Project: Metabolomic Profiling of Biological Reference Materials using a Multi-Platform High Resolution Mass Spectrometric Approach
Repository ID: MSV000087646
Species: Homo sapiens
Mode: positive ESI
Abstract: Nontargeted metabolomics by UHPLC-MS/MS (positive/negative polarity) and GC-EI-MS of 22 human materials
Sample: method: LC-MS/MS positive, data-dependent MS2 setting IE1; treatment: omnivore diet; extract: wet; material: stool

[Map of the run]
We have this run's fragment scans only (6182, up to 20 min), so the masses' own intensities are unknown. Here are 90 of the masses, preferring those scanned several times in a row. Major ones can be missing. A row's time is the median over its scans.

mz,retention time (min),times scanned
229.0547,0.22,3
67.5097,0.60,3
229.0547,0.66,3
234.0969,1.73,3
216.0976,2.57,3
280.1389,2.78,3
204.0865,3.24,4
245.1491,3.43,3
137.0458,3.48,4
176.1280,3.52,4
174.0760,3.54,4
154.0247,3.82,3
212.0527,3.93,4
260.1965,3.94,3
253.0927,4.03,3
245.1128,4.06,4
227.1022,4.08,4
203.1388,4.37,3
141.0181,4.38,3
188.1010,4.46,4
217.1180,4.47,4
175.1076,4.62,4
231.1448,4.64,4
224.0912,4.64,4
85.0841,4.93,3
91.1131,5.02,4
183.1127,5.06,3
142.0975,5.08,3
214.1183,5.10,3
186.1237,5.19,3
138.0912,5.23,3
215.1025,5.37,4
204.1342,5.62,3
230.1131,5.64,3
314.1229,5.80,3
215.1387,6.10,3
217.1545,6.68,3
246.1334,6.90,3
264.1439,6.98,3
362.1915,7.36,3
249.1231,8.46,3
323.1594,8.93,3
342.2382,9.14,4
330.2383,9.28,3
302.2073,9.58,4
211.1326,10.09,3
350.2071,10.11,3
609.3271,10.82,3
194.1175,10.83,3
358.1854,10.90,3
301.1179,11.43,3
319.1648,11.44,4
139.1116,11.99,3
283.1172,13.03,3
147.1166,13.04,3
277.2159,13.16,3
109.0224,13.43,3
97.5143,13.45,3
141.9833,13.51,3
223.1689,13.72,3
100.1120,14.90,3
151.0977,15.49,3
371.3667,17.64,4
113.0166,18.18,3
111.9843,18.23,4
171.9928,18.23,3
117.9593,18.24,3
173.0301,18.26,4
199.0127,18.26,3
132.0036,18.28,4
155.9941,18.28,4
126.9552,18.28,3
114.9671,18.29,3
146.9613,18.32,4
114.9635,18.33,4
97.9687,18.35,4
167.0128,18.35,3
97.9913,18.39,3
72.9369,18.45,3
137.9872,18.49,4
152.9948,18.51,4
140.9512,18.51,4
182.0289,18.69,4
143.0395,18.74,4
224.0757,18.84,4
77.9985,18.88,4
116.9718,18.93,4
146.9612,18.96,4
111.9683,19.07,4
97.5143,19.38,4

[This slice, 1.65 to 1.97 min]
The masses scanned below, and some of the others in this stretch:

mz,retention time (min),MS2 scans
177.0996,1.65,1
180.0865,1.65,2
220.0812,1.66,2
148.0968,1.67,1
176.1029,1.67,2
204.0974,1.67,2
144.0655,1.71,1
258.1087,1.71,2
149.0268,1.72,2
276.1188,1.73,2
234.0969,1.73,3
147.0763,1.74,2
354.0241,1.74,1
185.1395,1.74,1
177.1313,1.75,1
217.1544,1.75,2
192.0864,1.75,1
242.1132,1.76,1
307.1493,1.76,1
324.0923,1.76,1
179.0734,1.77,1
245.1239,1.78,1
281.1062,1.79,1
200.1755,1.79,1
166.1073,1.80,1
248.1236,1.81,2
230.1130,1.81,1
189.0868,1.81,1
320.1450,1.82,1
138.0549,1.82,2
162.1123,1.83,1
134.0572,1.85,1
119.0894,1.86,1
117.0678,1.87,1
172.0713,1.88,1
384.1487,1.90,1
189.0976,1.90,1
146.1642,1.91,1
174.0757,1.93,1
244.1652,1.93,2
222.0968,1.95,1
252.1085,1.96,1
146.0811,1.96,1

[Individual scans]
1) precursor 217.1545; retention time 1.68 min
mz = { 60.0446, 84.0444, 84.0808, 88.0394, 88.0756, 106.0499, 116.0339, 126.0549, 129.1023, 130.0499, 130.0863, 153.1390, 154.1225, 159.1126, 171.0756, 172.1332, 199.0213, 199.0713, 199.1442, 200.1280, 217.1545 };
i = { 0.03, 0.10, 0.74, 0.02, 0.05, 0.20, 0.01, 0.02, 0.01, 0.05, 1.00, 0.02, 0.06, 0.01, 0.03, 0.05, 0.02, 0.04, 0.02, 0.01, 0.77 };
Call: Composition C10H21N2O3+; not identified further. Class: Carboxylic acids and derivatives.
Peak assignments:
217.1545 = precursor
172.1332 = C9H18NO2+ (CH3NO lost)
154.1225 = C9H16NO+ (CH5NO2 lost)
130.0863 = C6H12NO2+ (C4H9NO lost)
130.0499 = C5H8NO3+ (C5H13N lost)
106.0499 = C3H8NO3+
88.0756 = C4H10NO+
84.0808 = C5H10N+
84.0444 = C4H6NO+

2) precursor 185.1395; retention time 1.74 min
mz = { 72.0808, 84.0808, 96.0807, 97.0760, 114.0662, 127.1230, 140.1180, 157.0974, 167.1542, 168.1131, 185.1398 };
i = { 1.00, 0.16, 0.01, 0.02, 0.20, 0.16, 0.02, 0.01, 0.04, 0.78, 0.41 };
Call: Likely formula C8H16N4O ([M+H]+, ion C8H17N4O+).
Peak assignments:
185.1398 = precursor
168.1131 = C8H14N3O+ (NH3 lost)
127.1230 = C7H15N2+ (CH2N2O lost)
114.0662 = C4H8N3O+ (C4H9N lost)
84.0808 = C5H10N+
72.0808 = C4H10N+

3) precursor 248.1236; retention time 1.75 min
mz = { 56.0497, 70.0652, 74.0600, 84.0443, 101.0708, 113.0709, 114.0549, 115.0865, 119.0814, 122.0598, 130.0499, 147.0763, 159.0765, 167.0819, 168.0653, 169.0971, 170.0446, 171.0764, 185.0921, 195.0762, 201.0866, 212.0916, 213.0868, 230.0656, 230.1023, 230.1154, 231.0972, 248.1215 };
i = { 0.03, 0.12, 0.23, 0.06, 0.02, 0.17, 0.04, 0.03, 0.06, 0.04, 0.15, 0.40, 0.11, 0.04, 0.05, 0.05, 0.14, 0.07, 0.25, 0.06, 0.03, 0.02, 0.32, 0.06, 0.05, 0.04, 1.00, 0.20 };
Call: Likely formula C9H17N3O5 ([M+H]+, ion C9H18N3O5+). Class: Carboxylic acids and derivatives.
Peak assignments:
248.1215 = precursor
231.0972 = C9H15N2O5+ (NH3 lost)
213.0868 = C9H13N2O4+ (H2O + NH3 lost)
195.0762 = C9H11N2O3+ (2 H2O + NH3 lost)
185.0921 = C8H13N2O3+ (CH5NO2 lost)
171.0764 = C7H11N2O3+ (C2H7NO2 lost)
170.0446 = C7H8NO4+
169.0971 = C8H13N2O2+ (CH5NO3 lost)
168.0653 = C8H10NO3+
167.0819 = C8H11N2O2+
159.0765 = C6H11N2O3+ (C3H7NO2 lost)
147.0763 = C5H11N2O3+
130.0499 = C5H8NO3+
119.0814 = C4H11N2O2+
114.0549 = C5H8NO2+
113.0709 = C5H9N2O+
84.0443 = C4H6NO+
74.0600 = C3H8NO+
70.0652 = C4H8N+

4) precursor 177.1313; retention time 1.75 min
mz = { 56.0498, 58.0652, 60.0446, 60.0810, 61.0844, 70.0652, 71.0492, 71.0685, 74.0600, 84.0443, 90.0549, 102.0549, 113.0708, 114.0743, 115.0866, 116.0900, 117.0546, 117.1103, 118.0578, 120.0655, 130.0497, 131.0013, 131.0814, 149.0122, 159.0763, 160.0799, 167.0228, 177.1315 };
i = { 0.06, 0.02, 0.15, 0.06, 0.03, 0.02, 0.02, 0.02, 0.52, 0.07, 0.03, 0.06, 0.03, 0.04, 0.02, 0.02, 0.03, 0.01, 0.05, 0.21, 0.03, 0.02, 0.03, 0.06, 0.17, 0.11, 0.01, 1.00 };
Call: Likely formula C8H17NO3 ([M+H]+, ion C8H18NO3+). The selected precursor is its M+1 isotope peak.

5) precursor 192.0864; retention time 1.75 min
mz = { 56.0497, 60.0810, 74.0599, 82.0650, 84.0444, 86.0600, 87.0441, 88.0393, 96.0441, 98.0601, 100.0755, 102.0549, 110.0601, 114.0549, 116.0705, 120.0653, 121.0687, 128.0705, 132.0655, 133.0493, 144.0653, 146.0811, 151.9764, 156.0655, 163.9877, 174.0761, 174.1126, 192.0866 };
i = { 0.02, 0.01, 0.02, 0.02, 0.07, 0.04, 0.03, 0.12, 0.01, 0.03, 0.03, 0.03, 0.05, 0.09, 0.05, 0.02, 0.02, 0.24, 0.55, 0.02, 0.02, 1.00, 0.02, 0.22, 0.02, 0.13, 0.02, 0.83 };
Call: Likely formula C7H13NO5 ([M+H]+, ion C7H14NO5+). Class: Carboxylic acids and derivatives.
Structure candidates for C7H13NO5 [M+H]+, most likely first:
2-(3-hydroxypropylamino)butanedioic acid, O=C(O)CC(NCCCO)C(=O)O: 0.19
CC(CO)NC(CC(=O)O)C(=O)O: 0.08
something else: 0.73
Peak assignments:
192.0866 = precursor
174.0761 = C7H12NO4+ (H2O lost)
156.0655 = C7H10NO3+ (2 H2O lost)
146.0811 = C6H12NO3+ (CH2O2 lost)
132.0655 = C5H10NO3+ (C2H4O2 lost)
128.0705 = C6H10NO2+ (CH2O2 + H2O lost)
116.0705 = C5H10NO2+ (C2H4O3 lost)
114.0549 = C5H8NO2+ (C2H6O3 lost)
110.0601 = C6H8NO+
88.0393 = C3H6NO2+
86.0600 = C4H8NO+
84.0444 = C4H6NO+

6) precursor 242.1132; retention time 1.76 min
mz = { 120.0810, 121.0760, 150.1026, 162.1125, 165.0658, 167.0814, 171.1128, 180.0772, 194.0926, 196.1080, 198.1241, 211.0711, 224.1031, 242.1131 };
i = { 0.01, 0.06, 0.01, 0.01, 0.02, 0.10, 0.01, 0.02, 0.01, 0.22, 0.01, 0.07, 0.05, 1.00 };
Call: Likely formula C10H15N3O4 ([M+H]+, ion C10H16N3O4+).
Peak assignments:
242.1131 = precursor
224.1031 = C10H14N3O3+ (H2O lost)
211.0711 = C9H11N2O4+ (CH5N lost)
196.1080 = C9H14N3O2+ (CH2O2 lost)
194.0926 = C9H12N3O2+ (CH4O2 lost)
180.0772 = C8H10N3O2+ (C2H6O2 lost)
171.1128 = C8H15N2O2+ (C2HNO2 lost)
167.0814 = C8H11N2O2+ (C2H5NO2 lost)
165.0658 = C8H9N2O2+ (C2H7NO2 lost)
150.1026 = C8H12N3+ (C2H4O4 lost)
121.0760 = C7H9N2+

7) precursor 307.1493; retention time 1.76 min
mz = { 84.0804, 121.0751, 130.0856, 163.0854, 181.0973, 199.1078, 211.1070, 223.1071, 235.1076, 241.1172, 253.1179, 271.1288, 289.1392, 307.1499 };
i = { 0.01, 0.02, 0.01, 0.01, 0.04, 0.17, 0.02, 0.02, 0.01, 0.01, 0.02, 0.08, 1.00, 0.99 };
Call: Ion formula probably C12H23N2O7+.
Peak assignments:
307.1499 = precursor
289.1392 = C12H21N2O6+ (H2O lost)
271.1288 = C12H19N2O5+ (2 H2O lost)
199.1078 = C9H15N2O3+
181.0973 = C9H13N2O2+

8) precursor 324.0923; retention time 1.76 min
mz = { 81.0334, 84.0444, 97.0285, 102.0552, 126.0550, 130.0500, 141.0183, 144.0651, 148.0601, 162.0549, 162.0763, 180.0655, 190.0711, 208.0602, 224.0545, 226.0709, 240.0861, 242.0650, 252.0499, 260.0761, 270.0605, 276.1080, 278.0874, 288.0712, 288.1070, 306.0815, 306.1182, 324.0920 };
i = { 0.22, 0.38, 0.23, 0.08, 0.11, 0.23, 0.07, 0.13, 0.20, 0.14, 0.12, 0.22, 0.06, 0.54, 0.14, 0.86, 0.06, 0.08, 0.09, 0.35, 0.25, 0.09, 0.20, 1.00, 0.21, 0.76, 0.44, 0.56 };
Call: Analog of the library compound (O=CC(NC(CCC(=O)O)C(=O)O)C(O)C(O)C(O)CO); mass difference +13.9793, +O -H2. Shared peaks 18, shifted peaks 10. That gives C11H17NO10 ([M+H]+). Treat the relationship as a lead only.
Peak assignments:
324.0920 = precursor
306.0815 = C11H16NO9+ (H2O lost)
288.0712 = C11H14NO8+ (2 H2O lost)
278.0874 = C10H16NO8+ (CH2O2 lost)
270.0605 = C11H12NO7+ (3 H2O lost)
260.0761 = C10H14NO7+ (CH2O2 + H2O lost)
252.0499 = C11H10NO6+
242.0650 = C10H12NO6+
226.0709 = C10H12NO5+
224.0545 = C10H10NO5+
208.0602 = C10H10NO4+
190.0711 = C7H12NO5+
180.0655 = C9H10NO3+
162.0763 = C6H12NO4+
148.0601 = C5H10NO4+
144.0651 = C6H10NO3+
141.0183 = C6H5O4+
130.0500 = C5H8NO3+
126.0550 = C6H8NO2+
102.0552 = C4H8NO2+
97.0285 = C5H5O2+
84.0444 = C4H6NO+

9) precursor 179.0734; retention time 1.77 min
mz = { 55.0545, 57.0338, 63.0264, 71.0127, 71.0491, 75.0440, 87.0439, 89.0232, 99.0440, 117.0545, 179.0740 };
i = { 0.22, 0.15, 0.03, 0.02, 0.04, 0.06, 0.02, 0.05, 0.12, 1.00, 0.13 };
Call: Level 2: C7H14O3S | [M+H]+ | C[S+](C)CCC(O)CC(=O)[O-]. Compound class: Organic acids and derivatives > Hydroxy acids and derivatives.
Peak assignments:
179.0740 = precursor
117.0545 = C5H9O3+ (C2H6S lost)
99.0440 = C5H7O2+
89.0232 = C3H5O3+ (C4H10S lost)
87.0439 = C4H7O2+ (C3H8OS lost)
75.0440 = C3H7O2+
71.0491 = C4H7O+
71.0127 = C3H3O2+
63.0264 = C2H7S+
57.0338 = C3H5O+
55.0545 = C4H7+

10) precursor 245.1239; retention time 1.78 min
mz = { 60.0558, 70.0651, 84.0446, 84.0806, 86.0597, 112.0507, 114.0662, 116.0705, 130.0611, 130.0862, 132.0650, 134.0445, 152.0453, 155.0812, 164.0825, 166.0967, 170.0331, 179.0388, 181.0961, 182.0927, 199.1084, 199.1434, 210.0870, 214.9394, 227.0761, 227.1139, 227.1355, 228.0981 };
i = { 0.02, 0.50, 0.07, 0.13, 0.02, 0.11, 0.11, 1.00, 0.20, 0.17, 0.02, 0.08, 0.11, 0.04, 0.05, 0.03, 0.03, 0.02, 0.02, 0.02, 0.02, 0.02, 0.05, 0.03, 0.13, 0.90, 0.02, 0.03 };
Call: Likely formula C9H16N4O4 ([M+H]+, ion C9H17N4O4+). Class: Carboxylic acids and derivatives.
Structure candidates for C9H16N4O4 [M+H]+, most likely first:
NC(CCCNc1nc(O)c(CO)[nH]1)C(=O)O (in silico): 0.07
CC1(O)NC(=NC(CCCN)C(=O)O)NC1=O: 0.05
something else: 0.88
Peak assignments:
227.1139 = C9H15N4O3+ (H2O lost)
210.0870 = C9H12N3O3+ (H2O + NH3 lost)
164.0825 = C8H10N3O+
155.0812 = C7H11N2O2+ (C2H6N2O2 lost)
152.0453 = C6H6N3O2+
134.0445 = C4H8NO4+
130.0862 = C6H12NO2+
130.0611 = C4H8N3O2+
116.0705 = C5H10NO2+
114.0662 = C4H8N3O+
112.0507 = C4H6N3O+
84.0806 = C5H10N+
84.0446 = C4H6NO+
70.0651 = C4H8N+

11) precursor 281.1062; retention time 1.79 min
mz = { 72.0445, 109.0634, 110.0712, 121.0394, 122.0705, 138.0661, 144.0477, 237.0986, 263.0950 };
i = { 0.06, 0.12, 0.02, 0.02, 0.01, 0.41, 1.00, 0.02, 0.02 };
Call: Formula only (level 4): C12H16N4O2S, [M+H]+.
Peak assignments:
144.0477 = C6H10NOS+
138.0661 = C6H8N3O+
109.0634 = C5H7N3+•
72.0445 = C3H6NO+

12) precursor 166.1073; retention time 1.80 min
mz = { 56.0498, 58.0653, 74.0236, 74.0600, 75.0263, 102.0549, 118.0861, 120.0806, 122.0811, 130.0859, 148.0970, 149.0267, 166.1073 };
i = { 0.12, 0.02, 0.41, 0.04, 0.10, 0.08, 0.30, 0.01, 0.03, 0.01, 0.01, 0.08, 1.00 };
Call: Composition C6H16NO4+; not identified further.
Peak assignments:
166.1073 = precursor
122.0811 = C4H12NO3+ (C2H4O lost)
118.0861 = C5H12NO2+ (CH4O2 lost)
102.0549 = C4H8NO2+
74.0600 = C3H8NO+ (C3H8O3 lost)
74.0236 = C2H4NO2+
58.0653 = C3H8N+
56.0498 = C3H6N+

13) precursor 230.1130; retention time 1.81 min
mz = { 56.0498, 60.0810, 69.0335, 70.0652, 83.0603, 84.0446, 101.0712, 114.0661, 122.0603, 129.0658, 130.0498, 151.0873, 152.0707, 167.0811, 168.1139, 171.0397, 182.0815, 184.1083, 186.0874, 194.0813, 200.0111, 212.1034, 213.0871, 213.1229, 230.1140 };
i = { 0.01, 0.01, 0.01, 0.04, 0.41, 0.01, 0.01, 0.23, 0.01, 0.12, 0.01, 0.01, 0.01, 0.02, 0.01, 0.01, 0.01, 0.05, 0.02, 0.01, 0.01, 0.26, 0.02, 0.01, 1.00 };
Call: Composition C9H16N3O4+; not identified further.
Peak assignments:
230.1140 = precursor
213.0871 = C9H13N2O4+ (NH3 lost)
212.1034 = C9H14N3O3+ (H2O lost)
186.0874 = C7H12N3O3+ (C2H4O lost)
184.1083 = C8H14N3O2+ (CH2O2 lost)
167.0811 = C8H11N2O2+ (CH5NO2 lost)
129.0658 = C5H9N2O2+
114.0661 = C4H8N3O+
83.0603 = C4H7N2+
70.0652 = C4H8N+

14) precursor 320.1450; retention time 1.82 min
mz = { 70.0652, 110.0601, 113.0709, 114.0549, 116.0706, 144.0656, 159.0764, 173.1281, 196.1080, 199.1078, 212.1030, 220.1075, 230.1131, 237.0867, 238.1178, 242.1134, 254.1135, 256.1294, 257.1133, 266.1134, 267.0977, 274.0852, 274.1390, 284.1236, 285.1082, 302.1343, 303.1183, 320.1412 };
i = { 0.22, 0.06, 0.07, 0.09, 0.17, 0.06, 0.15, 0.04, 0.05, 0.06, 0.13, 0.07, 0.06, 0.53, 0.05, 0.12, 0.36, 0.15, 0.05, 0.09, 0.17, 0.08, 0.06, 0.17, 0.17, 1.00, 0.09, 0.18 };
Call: Composition C12H22N3O7+; not identified further.
Peak assignments:
303.1183 = C12H19N2O7+ (NH3 lost)
302.1343 = C12H20N3O6+ (H2O lost)
285.1082 = C12H17N2O6+ (H2O + NH3 lost)
284.1236 = C12H18N3O5+ (2 H2O lost)
274.1390 = C11H20N3O5+ (CH2O2 lost)
267.0977 = C12H15N2O5+ (2 H2O + NH3 lost)
266.1134 = C12H16N3O4+ (3 H2O lost)
257.1133 = C11H17N2O5+ (CH5NO2 lost)
256.1294 = C11H18N3O4+ (CH2O2 + H2O lost)
254.1135 = C11H16N3O4+
242.1134 = C10H16N3O4+ (C2H6O3 lost)
238.1178 = C11H16N3O3+
237.0867 = C11H13N2O4+
230.1131 = C9H16N3O4+ (C3H6O3 lost)
220.1075 = C11H14N3O2+
212.1030 = C9H14N3O3+
199.1078 = C9H15N2O3+
196.1080 = C9H14N3O2+
173.1281 = C8H17N2O2+
159.0764 = C6H11N2O3+
144.0656 = C6H10NO3+
116.0706 = C5H10NO2+
114.0549 = C5H8NO2+
113.0709 = C5H9N2O+
110.0601 = C6H8NO+
70.0652 = C4H8N+

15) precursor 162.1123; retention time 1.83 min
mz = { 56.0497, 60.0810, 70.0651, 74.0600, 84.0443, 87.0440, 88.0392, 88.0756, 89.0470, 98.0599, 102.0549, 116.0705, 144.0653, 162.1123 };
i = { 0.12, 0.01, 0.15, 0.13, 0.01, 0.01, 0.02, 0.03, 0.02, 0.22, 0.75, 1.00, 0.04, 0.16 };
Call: Composition C7H16NO3+; not identified further.
Peak assignments:
162.1123 = precursor
116.0705 = C5H10NO2+ (C2H6O lost)
102.0549 = C4H8NO2+ (C3H8O lost)
98.0599 = C5H8NO+
74.0600 = C3H8NO+ (C4H8O2 lost)
70.0651 = C4H8N+ (C3H8O3 lost)
56.0497 = C3H6N+

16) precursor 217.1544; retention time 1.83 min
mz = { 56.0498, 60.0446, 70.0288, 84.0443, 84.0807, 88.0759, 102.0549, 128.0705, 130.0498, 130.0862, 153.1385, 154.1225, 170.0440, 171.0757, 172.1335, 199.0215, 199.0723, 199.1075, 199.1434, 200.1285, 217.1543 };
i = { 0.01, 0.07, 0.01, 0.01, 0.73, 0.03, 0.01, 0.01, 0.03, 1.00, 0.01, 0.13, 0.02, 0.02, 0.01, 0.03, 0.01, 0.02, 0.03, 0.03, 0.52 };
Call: Likely formula C10H20N2O3 ([M+H]+, ion C10H21N2O3+). Class: Carboxylic acids and derivatives.
Structure candidates for C10H20N2O3 [M+H]+, most likely first:
2-amino-6-morpholin-4-ylhexanoic acid, NC(CCCCN1CCOCC1)C(=O)O: 0.06
NC(CCCCNCCCC=O)C(=O)O (in silico): 0.04
something else: 0.90
Peak assignments:
217.1543 = precursor
154.1225 = C9H16NO+ (CH5NO2 lost)
130.0862 = C6H12NO2+ (C4H9NO lost)
84.0807 = C5H10N+
60.0446 = C2H6NO+

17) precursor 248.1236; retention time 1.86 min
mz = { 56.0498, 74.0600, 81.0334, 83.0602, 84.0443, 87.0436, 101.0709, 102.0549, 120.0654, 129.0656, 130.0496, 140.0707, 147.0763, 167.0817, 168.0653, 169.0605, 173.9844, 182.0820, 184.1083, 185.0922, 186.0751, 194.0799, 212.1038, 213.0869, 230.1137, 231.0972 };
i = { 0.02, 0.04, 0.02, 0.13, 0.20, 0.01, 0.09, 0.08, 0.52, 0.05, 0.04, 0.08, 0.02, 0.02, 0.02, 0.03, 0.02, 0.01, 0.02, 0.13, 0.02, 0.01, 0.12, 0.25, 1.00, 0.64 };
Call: [M+H]+ of C9H17N3O5; a weak lead is Glutaminyl-threonine, CC(O)C(NC(=O)C(N)CCC(N)=O)C(=O)O or something close to it. Class: Carboxylic acids and derivatives.
Peak assignments:
231.0972 = C9H15N2O5+ (NH3 lost)
230.1137 = C9H16N3O4+ (H2O lost)
213.0869 = C9H13N2O4+ (H2O + NH3 lost)
212.1038 = C9H14N3O3+ (2 H2O lost)
185.0922 = C8H13N2O3+ (CH5NO2 lost)
140.0707 = C7H10NO2+
130.0496 = C5H8NO3+
129.0656 = C5H9N2O2+
120.0654 = C4H10NO3+
102.0549 = C4H8NO2+
101.0709 = C4H9N2O+
84.0443 = C4H6NO+
83.0602 = C4H7N2+
74.0600 = C3H8NO+

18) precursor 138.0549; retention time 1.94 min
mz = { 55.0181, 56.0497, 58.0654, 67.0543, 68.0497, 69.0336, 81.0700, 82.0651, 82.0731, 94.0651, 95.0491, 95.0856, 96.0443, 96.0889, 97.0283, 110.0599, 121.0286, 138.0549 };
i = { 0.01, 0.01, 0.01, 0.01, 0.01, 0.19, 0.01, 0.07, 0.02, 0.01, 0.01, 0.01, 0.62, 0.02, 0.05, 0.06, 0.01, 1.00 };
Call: Composition C7H8NO2+; not identified further.
Peak assignments:
138.0549 = precursor
110.0599 = C6H8NO+ (CO lost)
97.0283 = C5H5O2+ (C2H3N lost)
96.0443 = C5H6NO+ (C2H2O lost)
82.0651 = C5H8N+ (C2O2 lost)
69.0336 = C4H5O+ (C3H3NO lost)

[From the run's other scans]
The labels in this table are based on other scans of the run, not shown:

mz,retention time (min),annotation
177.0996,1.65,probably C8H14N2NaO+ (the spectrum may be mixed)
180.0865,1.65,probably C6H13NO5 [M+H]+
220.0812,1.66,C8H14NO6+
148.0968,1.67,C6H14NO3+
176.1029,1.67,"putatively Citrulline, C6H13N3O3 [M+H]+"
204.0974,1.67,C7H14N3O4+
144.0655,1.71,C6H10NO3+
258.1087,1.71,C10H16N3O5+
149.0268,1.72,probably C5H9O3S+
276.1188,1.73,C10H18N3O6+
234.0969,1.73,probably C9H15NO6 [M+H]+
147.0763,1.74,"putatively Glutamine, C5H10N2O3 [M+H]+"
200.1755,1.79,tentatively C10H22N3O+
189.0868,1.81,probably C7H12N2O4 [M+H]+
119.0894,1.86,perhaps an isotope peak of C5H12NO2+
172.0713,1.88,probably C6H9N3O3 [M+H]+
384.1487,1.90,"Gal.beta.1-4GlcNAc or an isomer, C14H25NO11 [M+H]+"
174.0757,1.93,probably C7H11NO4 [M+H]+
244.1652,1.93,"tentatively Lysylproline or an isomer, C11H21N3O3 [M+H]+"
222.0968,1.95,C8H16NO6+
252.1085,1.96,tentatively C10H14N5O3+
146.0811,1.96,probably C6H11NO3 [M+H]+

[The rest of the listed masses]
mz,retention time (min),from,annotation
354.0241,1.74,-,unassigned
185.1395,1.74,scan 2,probably C8H16N4O [M+H]+
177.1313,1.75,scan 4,perhaps an isotope peak of C8H18NO3+
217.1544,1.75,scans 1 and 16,probably C10H20N2O3 [M+H]+
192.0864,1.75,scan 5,probably C7H13NO5 [M+H]+
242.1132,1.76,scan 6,probably C10H15N3O4 [M+H]+
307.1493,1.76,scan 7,tentatively C12H23N2O7+
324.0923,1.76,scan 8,probably C11H17NO10 [M+H]+
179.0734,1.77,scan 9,"putatively C[S+](C)CCC(O)CC(=O)[O-], C7H14O3S [M+H]+"
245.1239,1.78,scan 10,probably C9H16N4O4 [M+H]+
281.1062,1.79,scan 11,probably C12H16N4O2S [M+H]+
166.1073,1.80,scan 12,C6H16NO4+
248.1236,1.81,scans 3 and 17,"tentatively Glutaminyl-threonine or an isomer, C9H17N3O5 [M+H]+"
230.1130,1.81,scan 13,C9H16N3O4+
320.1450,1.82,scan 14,C12H22N3O7+
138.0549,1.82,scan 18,C7H8NO2+
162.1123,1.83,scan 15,C7H16NO3+
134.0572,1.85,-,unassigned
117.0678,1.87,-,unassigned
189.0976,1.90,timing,probably [M+NH4]+ of the molecule that gives 172.0713 (C6H9N3O3)
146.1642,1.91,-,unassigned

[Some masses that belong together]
- At 1.88 min, 2 masses probably come from one molecule, C6H9N3O3: 172.0713 [M+H]+ and 189.0976 [M+NH4]+.